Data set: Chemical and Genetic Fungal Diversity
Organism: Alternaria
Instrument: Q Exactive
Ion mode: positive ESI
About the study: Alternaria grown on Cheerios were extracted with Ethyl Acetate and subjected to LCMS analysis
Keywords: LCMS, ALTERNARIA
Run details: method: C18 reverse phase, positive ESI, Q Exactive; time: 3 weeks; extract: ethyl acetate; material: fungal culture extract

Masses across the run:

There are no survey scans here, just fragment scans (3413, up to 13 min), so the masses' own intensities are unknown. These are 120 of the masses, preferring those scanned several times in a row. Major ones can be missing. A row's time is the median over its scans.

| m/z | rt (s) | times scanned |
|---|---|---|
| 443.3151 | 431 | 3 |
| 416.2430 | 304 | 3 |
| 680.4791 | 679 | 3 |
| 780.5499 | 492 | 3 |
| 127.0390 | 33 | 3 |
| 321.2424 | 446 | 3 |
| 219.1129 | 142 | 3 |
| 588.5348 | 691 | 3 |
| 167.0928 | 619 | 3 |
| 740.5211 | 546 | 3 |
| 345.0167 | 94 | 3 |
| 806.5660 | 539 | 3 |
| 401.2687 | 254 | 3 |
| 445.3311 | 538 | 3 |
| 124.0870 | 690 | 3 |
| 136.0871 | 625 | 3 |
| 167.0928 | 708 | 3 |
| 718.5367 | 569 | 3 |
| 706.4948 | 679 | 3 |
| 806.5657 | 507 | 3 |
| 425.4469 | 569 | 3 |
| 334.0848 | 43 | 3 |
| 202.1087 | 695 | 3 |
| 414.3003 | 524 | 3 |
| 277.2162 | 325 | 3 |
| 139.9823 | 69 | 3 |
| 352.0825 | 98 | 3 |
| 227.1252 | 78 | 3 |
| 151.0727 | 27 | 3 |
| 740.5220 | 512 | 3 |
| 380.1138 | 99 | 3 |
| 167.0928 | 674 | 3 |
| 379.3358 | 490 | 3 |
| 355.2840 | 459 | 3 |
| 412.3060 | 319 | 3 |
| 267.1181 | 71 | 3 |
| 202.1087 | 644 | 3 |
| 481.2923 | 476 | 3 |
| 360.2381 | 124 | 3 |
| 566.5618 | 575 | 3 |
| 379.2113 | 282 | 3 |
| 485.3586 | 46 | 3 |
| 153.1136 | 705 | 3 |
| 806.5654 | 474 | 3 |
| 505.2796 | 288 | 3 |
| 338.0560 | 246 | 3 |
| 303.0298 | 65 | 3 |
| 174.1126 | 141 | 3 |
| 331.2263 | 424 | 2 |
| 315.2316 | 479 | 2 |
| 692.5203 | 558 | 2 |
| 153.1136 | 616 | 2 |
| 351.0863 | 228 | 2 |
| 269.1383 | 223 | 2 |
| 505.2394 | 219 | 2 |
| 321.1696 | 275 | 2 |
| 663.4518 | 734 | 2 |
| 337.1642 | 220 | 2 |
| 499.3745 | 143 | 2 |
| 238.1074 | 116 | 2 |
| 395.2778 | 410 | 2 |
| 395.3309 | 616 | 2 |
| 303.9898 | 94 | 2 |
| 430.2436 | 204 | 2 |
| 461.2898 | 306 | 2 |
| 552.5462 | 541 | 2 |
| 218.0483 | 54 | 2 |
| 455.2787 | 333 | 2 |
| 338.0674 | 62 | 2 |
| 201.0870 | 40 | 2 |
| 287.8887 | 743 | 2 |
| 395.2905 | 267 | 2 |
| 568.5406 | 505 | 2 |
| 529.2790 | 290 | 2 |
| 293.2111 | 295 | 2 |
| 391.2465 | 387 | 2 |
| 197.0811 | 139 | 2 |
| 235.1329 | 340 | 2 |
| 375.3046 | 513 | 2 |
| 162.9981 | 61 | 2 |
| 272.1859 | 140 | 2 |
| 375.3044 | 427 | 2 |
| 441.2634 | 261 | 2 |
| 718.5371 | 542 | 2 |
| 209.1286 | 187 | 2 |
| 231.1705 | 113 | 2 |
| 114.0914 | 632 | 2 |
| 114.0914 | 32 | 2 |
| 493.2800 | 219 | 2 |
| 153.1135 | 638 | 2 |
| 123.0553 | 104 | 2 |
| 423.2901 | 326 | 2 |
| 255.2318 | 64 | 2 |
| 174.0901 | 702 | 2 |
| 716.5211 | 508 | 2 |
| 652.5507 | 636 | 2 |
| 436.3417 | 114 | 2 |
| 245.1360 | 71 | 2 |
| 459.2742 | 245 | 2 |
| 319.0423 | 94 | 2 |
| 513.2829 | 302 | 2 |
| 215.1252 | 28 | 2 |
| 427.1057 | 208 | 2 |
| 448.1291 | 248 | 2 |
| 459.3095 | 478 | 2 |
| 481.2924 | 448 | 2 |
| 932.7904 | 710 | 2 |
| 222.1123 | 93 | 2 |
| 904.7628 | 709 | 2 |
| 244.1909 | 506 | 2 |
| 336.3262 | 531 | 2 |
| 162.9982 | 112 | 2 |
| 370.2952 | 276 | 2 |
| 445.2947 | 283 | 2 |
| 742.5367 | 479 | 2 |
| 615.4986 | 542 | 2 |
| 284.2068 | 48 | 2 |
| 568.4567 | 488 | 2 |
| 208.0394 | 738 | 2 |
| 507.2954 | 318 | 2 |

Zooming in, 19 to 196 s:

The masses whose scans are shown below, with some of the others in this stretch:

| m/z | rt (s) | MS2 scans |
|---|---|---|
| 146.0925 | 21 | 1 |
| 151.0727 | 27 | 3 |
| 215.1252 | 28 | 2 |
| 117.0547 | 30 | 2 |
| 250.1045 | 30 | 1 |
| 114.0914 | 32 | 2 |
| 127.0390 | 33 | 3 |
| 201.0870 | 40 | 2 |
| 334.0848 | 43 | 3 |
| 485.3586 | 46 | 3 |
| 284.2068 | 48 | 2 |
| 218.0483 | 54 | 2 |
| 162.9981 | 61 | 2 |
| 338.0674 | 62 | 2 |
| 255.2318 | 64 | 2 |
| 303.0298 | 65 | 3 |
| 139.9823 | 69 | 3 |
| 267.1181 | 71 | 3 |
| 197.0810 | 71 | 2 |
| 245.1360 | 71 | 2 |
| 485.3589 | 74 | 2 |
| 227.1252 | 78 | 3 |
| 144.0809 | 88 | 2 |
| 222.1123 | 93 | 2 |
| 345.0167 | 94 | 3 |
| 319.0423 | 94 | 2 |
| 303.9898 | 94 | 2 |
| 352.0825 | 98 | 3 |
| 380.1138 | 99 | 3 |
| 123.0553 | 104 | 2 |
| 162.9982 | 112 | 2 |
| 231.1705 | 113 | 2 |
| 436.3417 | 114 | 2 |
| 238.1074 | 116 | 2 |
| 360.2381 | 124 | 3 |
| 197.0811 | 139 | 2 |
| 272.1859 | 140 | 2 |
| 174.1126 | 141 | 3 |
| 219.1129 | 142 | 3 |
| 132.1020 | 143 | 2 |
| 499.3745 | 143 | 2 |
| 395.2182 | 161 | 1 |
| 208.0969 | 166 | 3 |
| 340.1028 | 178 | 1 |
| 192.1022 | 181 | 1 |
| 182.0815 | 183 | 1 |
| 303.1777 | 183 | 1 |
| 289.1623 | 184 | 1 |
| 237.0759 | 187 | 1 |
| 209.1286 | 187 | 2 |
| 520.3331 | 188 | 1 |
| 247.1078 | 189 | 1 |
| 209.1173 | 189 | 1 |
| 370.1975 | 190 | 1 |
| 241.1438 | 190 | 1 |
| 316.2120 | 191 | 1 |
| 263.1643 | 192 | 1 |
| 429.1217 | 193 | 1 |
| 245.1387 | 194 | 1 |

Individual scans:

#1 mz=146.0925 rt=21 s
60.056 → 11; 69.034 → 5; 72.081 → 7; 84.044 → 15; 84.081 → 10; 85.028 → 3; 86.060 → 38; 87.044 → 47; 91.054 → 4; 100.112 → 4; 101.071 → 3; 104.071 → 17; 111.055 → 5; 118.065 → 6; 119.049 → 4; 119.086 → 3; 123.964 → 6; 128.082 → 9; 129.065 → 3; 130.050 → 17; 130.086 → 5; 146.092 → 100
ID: Ion C5H12N3O2+, likely [M+H]+ of C5H11N3O2; structure open. (p = 0.99).
Ranked candidates for C5H11N3O2 [M+H]+:
- 4-guanidinobutanoic acid, NC(N)=NCCCC(=O)O: 17%
- 4-(hydrazinylmethylideneamino)butanoic acid, NN=CNCCCC(=O)O: 14%
- other: 69%
Peaks:
- 69.034 = C4H5O+ (CH7N3O lost)
- 72.081 = C4H10N+ (CH2N2O2 lost)
- 84.044 = C4H6NO+ (CH6N2O lost)
- 85.028 = C4H5O2+ (CH7N3 lost)
- 86.060 = C4H8NO+ (CH4N2O lost)
- 87.044 = C4H7O2+ (CH5N3 lost)
- 101.071 = C4H9N2O+ (CH3NO lost)
- 104.071 = C4H10NO2+ (CH2N2 lost)
- 111.055 = C5H7N2O+ (H2O + NH3 lost)
- 128.082 = C5H10N3O+ (H2O lost)
- 129.065 = C5H9N2O2+ (NH3 lost)
- 146.092 = precursor

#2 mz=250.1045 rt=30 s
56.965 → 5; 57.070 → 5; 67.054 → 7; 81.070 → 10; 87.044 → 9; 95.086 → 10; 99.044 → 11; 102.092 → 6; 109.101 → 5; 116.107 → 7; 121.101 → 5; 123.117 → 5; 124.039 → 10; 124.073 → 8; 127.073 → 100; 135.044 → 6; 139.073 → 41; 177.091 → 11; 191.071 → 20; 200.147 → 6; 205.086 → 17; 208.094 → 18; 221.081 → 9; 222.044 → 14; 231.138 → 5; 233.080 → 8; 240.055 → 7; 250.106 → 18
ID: The ion is best explained as C11H15F3NO2+.
Peaks:
- 57.070 = C4H9+
- 67.054 = C5H7+
- 81.070 = C6H9+
- 87.044 = C4H7O2+
- 95.086 = C7H11+
- 99.044 = C5H7O2+
- 102.092 = C5H12NO+
- 109.101 = C8H13+
- 116.107 = C6H14NO+
- 124.039 = C6H6NO2+
- 127.073 = C5H10F3+
- 135.044 = C8H7O2+
- 139.073 = C6H10F3+
- 208.094 = C9H13F3NO+ (C2H2O lost)
- 250.106 = precursor

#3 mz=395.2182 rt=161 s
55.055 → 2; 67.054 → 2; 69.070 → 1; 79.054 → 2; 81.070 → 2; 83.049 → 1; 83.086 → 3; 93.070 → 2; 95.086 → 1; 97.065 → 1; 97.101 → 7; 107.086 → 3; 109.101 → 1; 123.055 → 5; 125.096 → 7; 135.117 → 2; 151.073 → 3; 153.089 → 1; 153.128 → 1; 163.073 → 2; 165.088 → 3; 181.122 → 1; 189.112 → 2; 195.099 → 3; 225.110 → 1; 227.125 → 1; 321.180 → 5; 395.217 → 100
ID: By mass alone: 153.128 C10H17O+, 135.117 C10H15+, 125.096 C8H13O+, 123.055 C6H7N2O+, 109.101 C8H13+, 107.086 C8H11+, 97.101 C7H13+, 97.065 C6H9O+, 95.086 C7H11+, 93.070 C7H9+, 83.086 C6H11+, 83.049 C5H7O+, 81.070 C6H9+, 79.054 C6H7+, 69.070 C5H9+, 67.054 C5H7+, 55.055 C4H7+. No confident formula. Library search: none.

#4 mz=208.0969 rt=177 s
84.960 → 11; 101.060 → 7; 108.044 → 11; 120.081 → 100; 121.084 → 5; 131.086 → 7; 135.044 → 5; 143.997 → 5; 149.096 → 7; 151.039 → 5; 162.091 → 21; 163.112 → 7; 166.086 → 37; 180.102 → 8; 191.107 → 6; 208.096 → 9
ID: C11H13NO3, [M+H]+: N-acetylphenylalanine or an isomer (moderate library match). CC(=O)NC(Cc1ccccc1)C(=O)O.
Peaks:
- 120.081 = C8H10N+ (C3H4O3 lost)
- 162.091 = C10H12NO+ (CH2O2 lost)
- 166.086 = C9H12NO2+ (C2H2O lost)
- 208.096 = precursor

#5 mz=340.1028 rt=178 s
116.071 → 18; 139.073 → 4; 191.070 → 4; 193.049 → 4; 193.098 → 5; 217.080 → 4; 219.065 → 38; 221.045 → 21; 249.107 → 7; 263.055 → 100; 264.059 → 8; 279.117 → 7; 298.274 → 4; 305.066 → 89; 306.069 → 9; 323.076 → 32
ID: Ion C15H18NO8+, likely [M+NH4]+ of C15H14O8; structure open. (p = 0.98).
Peaks:
- 191.070 = C11H11O3+
- 193.049 = C10H9O4+
- 219.065 = C12H11O4+
- 221.045 = C11H9O5+
- 263.055 = C13H11O6+ (C2H7NO2 lost)
- 305.066 = C15H13O7+ (H2O + NH3 lost)
- 323.076 = C15H15O8+ (NH3 lost)

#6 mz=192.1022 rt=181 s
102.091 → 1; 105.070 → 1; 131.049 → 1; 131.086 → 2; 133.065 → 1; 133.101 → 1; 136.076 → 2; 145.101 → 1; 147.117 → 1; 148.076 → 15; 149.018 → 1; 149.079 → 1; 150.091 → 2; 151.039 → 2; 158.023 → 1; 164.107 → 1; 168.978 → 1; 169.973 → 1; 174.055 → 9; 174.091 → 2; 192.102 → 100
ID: Ion formula C11H14NO2+; adduct and structure open. (p = 1.00).
Peaks:
- 105.070 = C8H9+ (C3H5NO2 lost)
- 131.049 = C9H7O+ (C2H7NO lost)
- 131.086 = C10H11+ (CH3NO2 lost)
- 133.065 = C9H9O+ (C2H5NO lost)
- 136.076 = C8H10NO+ (C3H4O lost)
- 148.076 = C9H10NO+ (C2H4O lost)
- 150.091 = C9H12NO+ (C2H2O lost)
- 164.107 = C10H14NO+ (CO lost)
- 174.091 = C11H12NO+ (H2O lost)
- 192.102 = precursor

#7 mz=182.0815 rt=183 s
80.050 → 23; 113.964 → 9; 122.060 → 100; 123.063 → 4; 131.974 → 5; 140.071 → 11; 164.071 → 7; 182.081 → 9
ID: Ion C9H12NO3+, likely [M+H]+ of C9H11NO3; structure open. (p = 0.99).
Peaks:
- 80.050 = C5H6N+
- 122.060 = C7H8NO+ (C2H4O2 lost)
- 140.071 = C7H10NO2+ (C2H2O lost)
- 164.071 = C9H10NO2+ (H2O lost)
- 182.081 = precursor

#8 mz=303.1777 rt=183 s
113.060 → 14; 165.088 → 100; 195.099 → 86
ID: Ion formula C11H23N6O4+; adduct and structure open. (p = 0.90).
Peaks:
- 113.060 = C6H9O2+
- 165.088 = C6H9N6+

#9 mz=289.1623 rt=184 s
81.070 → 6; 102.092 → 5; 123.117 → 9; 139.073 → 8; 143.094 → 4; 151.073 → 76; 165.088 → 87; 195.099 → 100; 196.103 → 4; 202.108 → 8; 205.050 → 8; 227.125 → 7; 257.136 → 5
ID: Ion C10H21N6O4+, likely [M+H]+ of C10H20N6O4; structure open. (p = 0.92). Likely class: Organooxygen compounds.
Ranked candidates for C10H20N6O4 [M+H]+:
- COCN(CO)c1nc(N)nc(N(COC)COC)n1: 50%
- COCNc1nc(NCOC)nc(N(CO)COC)n1: 13%
- other: 37%
Peaks:
- 81.070 = C6H9+
- 102.092 = C5H12NO+
- 195.099 = C7H11N6O+
- 227.125 = C8H15N6O2+ (C2H6O2 lost)
- 257.136 = C9H17N6O3+ (CH4O lost)

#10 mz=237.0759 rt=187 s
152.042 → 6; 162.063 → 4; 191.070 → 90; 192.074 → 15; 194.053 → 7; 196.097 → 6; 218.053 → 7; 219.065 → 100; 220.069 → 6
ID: Ion C12H13O5+, likely [M+H]+ of C12H12O5; structure open. (p = 0.90).
Peaks:
- 191.070 = C11H11O3+ (CH2O2 lost)
- 219.065 = C12H11O4+ (H2O lost)

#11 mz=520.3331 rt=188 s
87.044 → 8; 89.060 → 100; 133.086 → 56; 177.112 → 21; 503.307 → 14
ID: Neutral formula C22H46O12 ([M+NH4]+); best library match undecaethylene glycol, SMILES OCCOCCOCCOCCOCCOCCOCCOCCOCCOCCOCCO. (Organooxygen compounds).
Peaks:
- 87.044 = C4H7O2+
- 89.060 = C4H9O2+
- 177.112 = C8H17O4+
- 503.307 = C22H47O12+ (NH3 lost)

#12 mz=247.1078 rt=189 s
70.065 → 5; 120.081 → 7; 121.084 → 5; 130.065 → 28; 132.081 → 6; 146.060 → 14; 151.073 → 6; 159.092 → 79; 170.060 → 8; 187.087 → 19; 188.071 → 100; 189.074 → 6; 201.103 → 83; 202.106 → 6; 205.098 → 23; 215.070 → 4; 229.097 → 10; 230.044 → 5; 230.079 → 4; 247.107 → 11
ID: Level 2: N-Acetyltryptophan | C13H14N2O3 | [M+H]+ | CC(=O)NC(Cc1c[nH]c2ccccc12)C(=O)O.
Peaks:
- 130.065 = C9H8N+ indolylmethyl (quinolinium)
- 132.081 = C9H10N+
- 146.060 = C9H8NO+
- 159.092 = C10H11N2+ tryptophan immonium
- 170.060 = C11H8NO+ (C2H7NO2 lost)
- 187.087 = C11H11N2O+ (C2H4O2 lost)
- 188.071 = C11H10NO2+ (C2H5NO lost)
- 201.103 = C12H13N2O+ (CH2O2 lost)
- 205.098 = C11H13N2O2+ (C2H2O lost)
- 229.097 = C13H13N2O2+ (H2O lost)
- 247.107 = precursor

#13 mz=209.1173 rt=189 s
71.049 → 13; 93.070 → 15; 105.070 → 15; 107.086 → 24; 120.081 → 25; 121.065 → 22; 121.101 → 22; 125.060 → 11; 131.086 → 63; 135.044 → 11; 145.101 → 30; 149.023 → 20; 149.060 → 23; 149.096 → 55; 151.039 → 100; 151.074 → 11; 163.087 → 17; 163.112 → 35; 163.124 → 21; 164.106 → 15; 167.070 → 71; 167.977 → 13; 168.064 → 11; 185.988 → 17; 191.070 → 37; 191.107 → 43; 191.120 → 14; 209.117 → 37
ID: The ion is best explained as C12H17O3+.
Peaks:
- 71.049 = C4H7O+
- 93.070 = C7H9+
- 105.070 = C8H9+
- 107.086 = C8H11+
- 121.065 = C8H9O+ (C4H8O2 lost)
- 125.060 = C7H9O2+ (C5H8O lost)
- 131.086 = C10H11+ (C2H6O3 lost)
- 135.044 = C8H7O2+ (C4H10O lost)
- 145.101 = C11H13+ (CH2O2 + H2O lost)
- 149.060 = C9H9O2+ (C3H8O lost)
- 149.096 = C10H13O+ (C2H4O2 lost)
- 151.039 = C8H7O3+ (C4H10 lost)
- 163.112 = C11H15O+ (CH2O2 lost)
- 167.070 = C9H11O3+ (C3H6 lost)
- 191.107 = C12H15O2+ (H2O lost)
- 209.117 = precursor

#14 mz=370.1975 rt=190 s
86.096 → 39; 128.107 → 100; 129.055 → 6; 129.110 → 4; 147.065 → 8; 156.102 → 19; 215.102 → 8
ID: Ion C17H28N3O6+, likely [M+H]+ of C17H27N3O6; structure open. (p = 0.86). Likely class: Carboxylic acids and derivatives.
Peaks:
- 86.096 = C5H12N+
- 128.107 = C7H14NO+
- 129.055 = C6H9O3+
- 147.065 = C6H11O4+
- 156.102 = C8H14NO2+
- 215.102 = C9H15N2O4+

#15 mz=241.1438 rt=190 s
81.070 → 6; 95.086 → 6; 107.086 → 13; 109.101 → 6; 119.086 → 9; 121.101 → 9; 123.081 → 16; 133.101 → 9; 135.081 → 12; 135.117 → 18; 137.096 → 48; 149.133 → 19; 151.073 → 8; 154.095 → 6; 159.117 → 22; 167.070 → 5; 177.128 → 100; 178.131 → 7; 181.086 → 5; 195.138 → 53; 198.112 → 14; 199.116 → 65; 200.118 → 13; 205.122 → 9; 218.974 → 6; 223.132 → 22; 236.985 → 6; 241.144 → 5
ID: Ion C13H21O4+, likely [M+H]+ of C13H20O4; structure open. (p = 0.98).
Peaks:
- 81.070 = C6H9+
- 95.086 = C7H11+
- 107.086 = C8H11+
- 109.101 = C8H13+
- 119.086 = C9H11+
- 123.081 = C8H11O+
- 135.081 = C9H11O+
- 135.117 = C10H15+
- 137.096 = C9H13O+
- 149.133 = C11H17+ (C2H4O4 lost)
- 159.117 = C12H15+
- 167.070 = C9H11O3+ (C4H10O lost)
- 177.128 = C12H17O+ (CH2O2 + H2O lost)
- 181.086 = C10H13O3+ (C3H8O lost)
- 195.138 = C12H19O2+ (CH2O2 lost)
- 205.122 = C13H17O2+ (2 H2O lost)
- 241.144 = precursor

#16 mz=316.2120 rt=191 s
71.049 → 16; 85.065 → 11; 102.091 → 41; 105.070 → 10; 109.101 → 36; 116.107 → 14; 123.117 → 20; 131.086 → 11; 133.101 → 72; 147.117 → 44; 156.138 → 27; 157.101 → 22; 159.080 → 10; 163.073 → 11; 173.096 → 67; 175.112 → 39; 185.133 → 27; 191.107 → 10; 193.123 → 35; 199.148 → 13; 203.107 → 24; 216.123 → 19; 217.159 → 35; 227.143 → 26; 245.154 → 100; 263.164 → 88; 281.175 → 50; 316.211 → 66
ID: Ion formula C16H30NO5+; adduct and structure open. (p = 0.98).
Peaks:
- 71.049 = C4H7O+
- 85.065 = C5H9O+
- 105.070 = C8H9+
- 109.101 = C8H13+
- 131.086 = C10H11+
- 147.117 = C11H15+
- 156.138 = C9H18NO+
- 157.101 = C12H13+
- 159.080 = C11H11O+
- 173.096 = C12H13O+
- 185.133 = C14H17+
- 199.148 = C15H19+
- 203.107 = C13H15O2+
- 216.123 = C10H18NO4+
- 217.159 = C15H21O+
- 227.143 = C16H19O+
- 245.154 = C16H21O2+
- 263.164 = C16H23O3+ (2 H2O + NH3 lost)
- 281.175 = C16H25O4+ (H2O + NH3 lost)
- 316.211 = precursor

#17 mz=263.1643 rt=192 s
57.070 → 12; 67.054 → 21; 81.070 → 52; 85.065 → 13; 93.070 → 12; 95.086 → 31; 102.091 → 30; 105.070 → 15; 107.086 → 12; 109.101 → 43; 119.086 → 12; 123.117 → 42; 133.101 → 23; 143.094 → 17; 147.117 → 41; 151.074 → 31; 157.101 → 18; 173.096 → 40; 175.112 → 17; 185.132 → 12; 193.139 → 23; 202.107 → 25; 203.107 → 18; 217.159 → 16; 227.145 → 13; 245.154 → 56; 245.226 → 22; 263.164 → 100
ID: Ion formula C16H23O3+; adduct and structure open. (p = 1.00).
Peaks:
- 57.070 = C4H9+
- 67.054 = C5H7+
- 81.070 = C6H9+
- 85.065 = C5H9O+
- 93.070 = C7H9+
- 95.086 = C7H11+
- 105.070 = C8H9+
- 107.086 = C8H11+
- 109.101 = C8H13+
- 119.086 = C9H11+
- 147.117 = C11H15+
- 157.101 = C12H13+
- 173.096 = C12H13O+ (C4H10O2 lost)
- 175.112 = C12H15O+ (C4H8O2 lost)
- 185.132 = C14H17+ (C2H6O3 lost)
- 203.107 = C13H15O2+ (C3H8O lost)
- 217.159 = C15H21O+ (CH2O2 lost)
- 245.154 = C16H21O2+ (H2O lost)
- 263.164 = precursor

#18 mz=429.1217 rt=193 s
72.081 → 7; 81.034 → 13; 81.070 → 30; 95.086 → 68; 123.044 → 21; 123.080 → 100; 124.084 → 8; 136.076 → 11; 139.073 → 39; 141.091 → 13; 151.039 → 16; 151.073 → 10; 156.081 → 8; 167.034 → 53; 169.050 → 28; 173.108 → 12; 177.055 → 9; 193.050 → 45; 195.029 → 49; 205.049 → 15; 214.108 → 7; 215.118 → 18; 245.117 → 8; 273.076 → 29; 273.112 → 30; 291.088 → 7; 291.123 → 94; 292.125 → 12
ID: Ion C19H25O9S+, likely [M+H]+ of C19H24O9S; structure open. (p = 0.97). Likely class: Macrolides and analogues.
Peaks:
- 81.034 = C5H5O+
- 81.070 = C6H9+
- 95.086 = C7H11+
- 123.044 = C7H7O2+
- 123.080 = C8H11O+
- 141.091 = C8H13O2+
- 151.039 = C8H7O3+
- 167.034 = C8H7O4+
- 169.050 = C8H9O4+
- 177.055 = C10H9O3+
- 193.050 = C10H9O4+
- 195.029 = C9H7O5+
- 205.049 = C11H9O4+
- 245.117 = C15H17O3+
- 273.076 = C15H13O5+
- 273.112 = C16H17O4+
- 291.123 = C16H19O5+

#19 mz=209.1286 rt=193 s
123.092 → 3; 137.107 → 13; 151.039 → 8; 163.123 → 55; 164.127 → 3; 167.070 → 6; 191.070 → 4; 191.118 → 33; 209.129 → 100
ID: Ion formula C11H17N2O2+; adduct and structure open. (p = 0.98).
Peaks:
- 123.092 = C7H11N2+ (C4H6O2 lost)
- 137.107 = C8H13N2+ (C3H4O2 lost)
- 163.123 = C10H15N2+ (CH2O2 lost)
- 191.118 = C11H15N2O+ (H2O lost)
- 209.129 = precursor

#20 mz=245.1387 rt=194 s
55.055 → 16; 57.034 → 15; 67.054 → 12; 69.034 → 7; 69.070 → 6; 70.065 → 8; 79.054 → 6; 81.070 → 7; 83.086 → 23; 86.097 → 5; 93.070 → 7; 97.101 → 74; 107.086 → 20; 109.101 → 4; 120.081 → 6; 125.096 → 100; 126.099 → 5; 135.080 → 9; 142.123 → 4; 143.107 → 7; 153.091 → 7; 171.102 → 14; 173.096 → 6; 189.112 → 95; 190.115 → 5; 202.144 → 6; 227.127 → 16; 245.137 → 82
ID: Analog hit: Diethyl 2-methyl-3-oxosuccinate | CCOC(=O)C(=O)C(C)C(=O)OCC | [M+H]+ | delta +42.0470 | +C3H6. Ion C12H21O5+, neutral C12H20O5. Treat the relationship as a lead only.
Peaks:
- 55.055 = C4H7+
- 57.034 = C3H5O+
- 67.054 = C5H7+
- 69.034 = C4H5O+
- 69.070 = C5H9+
- 79.054 = C6H7+
- 81.070 = C6H9+
- 83.086 = C6H11+
- 93.070 = C7H9+
- 97.101 = C7H13+
- 107.086 = C8H11+
- 109.101 = C8H13+
- 125.096 = C8H13O+
- 135.080 = C9H11O+
- 153.091 = C9H13O2+ (C3H8O3 lost)
- 171.102 = C9H15O3+ (C3H6O2 lost)
- 189.112 = C9H17O4+ (C3H4O lost)
- 245.137 = precursor

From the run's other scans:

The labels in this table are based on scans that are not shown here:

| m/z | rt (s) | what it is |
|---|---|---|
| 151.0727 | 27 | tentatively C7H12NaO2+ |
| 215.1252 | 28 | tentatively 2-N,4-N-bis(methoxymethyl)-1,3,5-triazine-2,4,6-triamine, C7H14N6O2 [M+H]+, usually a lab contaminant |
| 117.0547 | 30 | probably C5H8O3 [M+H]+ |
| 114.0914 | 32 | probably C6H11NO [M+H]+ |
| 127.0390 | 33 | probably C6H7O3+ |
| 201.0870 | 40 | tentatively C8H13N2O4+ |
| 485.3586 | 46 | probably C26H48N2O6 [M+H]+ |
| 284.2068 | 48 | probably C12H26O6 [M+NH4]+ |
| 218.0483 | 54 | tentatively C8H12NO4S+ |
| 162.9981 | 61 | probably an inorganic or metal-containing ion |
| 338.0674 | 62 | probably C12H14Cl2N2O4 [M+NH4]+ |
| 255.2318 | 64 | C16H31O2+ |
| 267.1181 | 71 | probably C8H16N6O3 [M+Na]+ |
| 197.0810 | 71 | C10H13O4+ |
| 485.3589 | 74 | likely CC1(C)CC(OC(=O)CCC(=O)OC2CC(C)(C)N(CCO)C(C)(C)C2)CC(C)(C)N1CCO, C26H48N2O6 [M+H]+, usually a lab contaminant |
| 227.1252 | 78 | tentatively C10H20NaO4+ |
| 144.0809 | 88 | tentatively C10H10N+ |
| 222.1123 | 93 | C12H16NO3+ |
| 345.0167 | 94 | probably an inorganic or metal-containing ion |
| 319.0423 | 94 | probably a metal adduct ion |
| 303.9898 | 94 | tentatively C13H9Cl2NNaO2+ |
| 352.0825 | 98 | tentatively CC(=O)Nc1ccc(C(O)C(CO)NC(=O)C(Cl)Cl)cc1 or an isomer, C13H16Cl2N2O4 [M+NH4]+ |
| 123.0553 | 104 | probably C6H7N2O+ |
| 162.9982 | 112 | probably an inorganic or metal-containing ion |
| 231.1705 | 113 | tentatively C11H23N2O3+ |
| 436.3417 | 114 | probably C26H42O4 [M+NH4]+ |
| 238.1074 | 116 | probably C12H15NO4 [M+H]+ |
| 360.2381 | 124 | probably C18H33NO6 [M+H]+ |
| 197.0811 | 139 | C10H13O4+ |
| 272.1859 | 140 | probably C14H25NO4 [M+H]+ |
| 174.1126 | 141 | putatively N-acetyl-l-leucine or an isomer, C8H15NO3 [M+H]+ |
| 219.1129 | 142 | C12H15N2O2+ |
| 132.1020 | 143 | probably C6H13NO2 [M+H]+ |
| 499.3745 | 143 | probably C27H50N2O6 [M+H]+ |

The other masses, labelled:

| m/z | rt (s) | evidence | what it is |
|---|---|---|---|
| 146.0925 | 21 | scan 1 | probably C5H11N3O2 [M+H]+ |
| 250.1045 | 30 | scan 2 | C11H15F3NO2+ |
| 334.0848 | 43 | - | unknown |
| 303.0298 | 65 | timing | probably [M+H-H2O]+ of the molecule that gives 338.0674 (C12H14Cl2N2O4) |
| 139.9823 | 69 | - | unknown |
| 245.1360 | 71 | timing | probably [M+H]+ of the molecule that gives 267.1181 (C8H16N6O3) |
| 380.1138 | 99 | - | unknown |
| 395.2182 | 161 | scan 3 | unknown |
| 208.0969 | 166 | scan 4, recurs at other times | tentatively N-acetylphenylalanine or an isomer, C11H13NO3 [M+H]+ (perhaps background, or a peak's tail) |
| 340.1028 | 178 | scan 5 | probably C15H14O8 [M+NH4]+ |
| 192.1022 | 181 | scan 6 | C11H14NO2+ |
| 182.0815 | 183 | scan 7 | probably C9H11NO3 [M+H]+ |
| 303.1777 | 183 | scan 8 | C11H23N6O4+ |
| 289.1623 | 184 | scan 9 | probably C10H20N6O4 [M+H]+ |
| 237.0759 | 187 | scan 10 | probably C12H12O5 [M+H]+ |
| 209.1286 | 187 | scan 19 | C11H17N2O2+ |
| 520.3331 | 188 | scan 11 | putatively undecaethylene glycol, C22H46O12 [M+NH4]+, usually a lab contaminant |
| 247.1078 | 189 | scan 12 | putatively N-Acetyltryptophan, C13H14N2O3 [M+H]+ |
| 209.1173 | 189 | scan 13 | C12H17O3+ |
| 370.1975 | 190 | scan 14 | probably C17H27N3O6 [M+H]+ |
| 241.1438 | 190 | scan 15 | probably C13H20O4 [M+H]+ |
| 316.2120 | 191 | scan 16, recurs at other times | C16H30NO5+ (perhaps background, or a peak's tail) |
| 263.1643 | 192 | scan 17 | C16H23O3+ |
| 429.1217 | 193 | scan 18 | probably C19H24O9S [M+H]+ |
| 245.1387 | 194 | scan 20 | probably C12H20O5 [M+H]+ |

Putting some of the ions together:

- At 62 s, 2 masses probably come from one molecule, C12H14Cl2N2O4: 338.0674 [M+NH4]+ and 303.0298 [M+H-H2O]+.
- At 71 s, 2 masses probably come from one molecule, C8H16N6O3: 267.1181 [M+Na]+ and 245.1360 [M+H]+.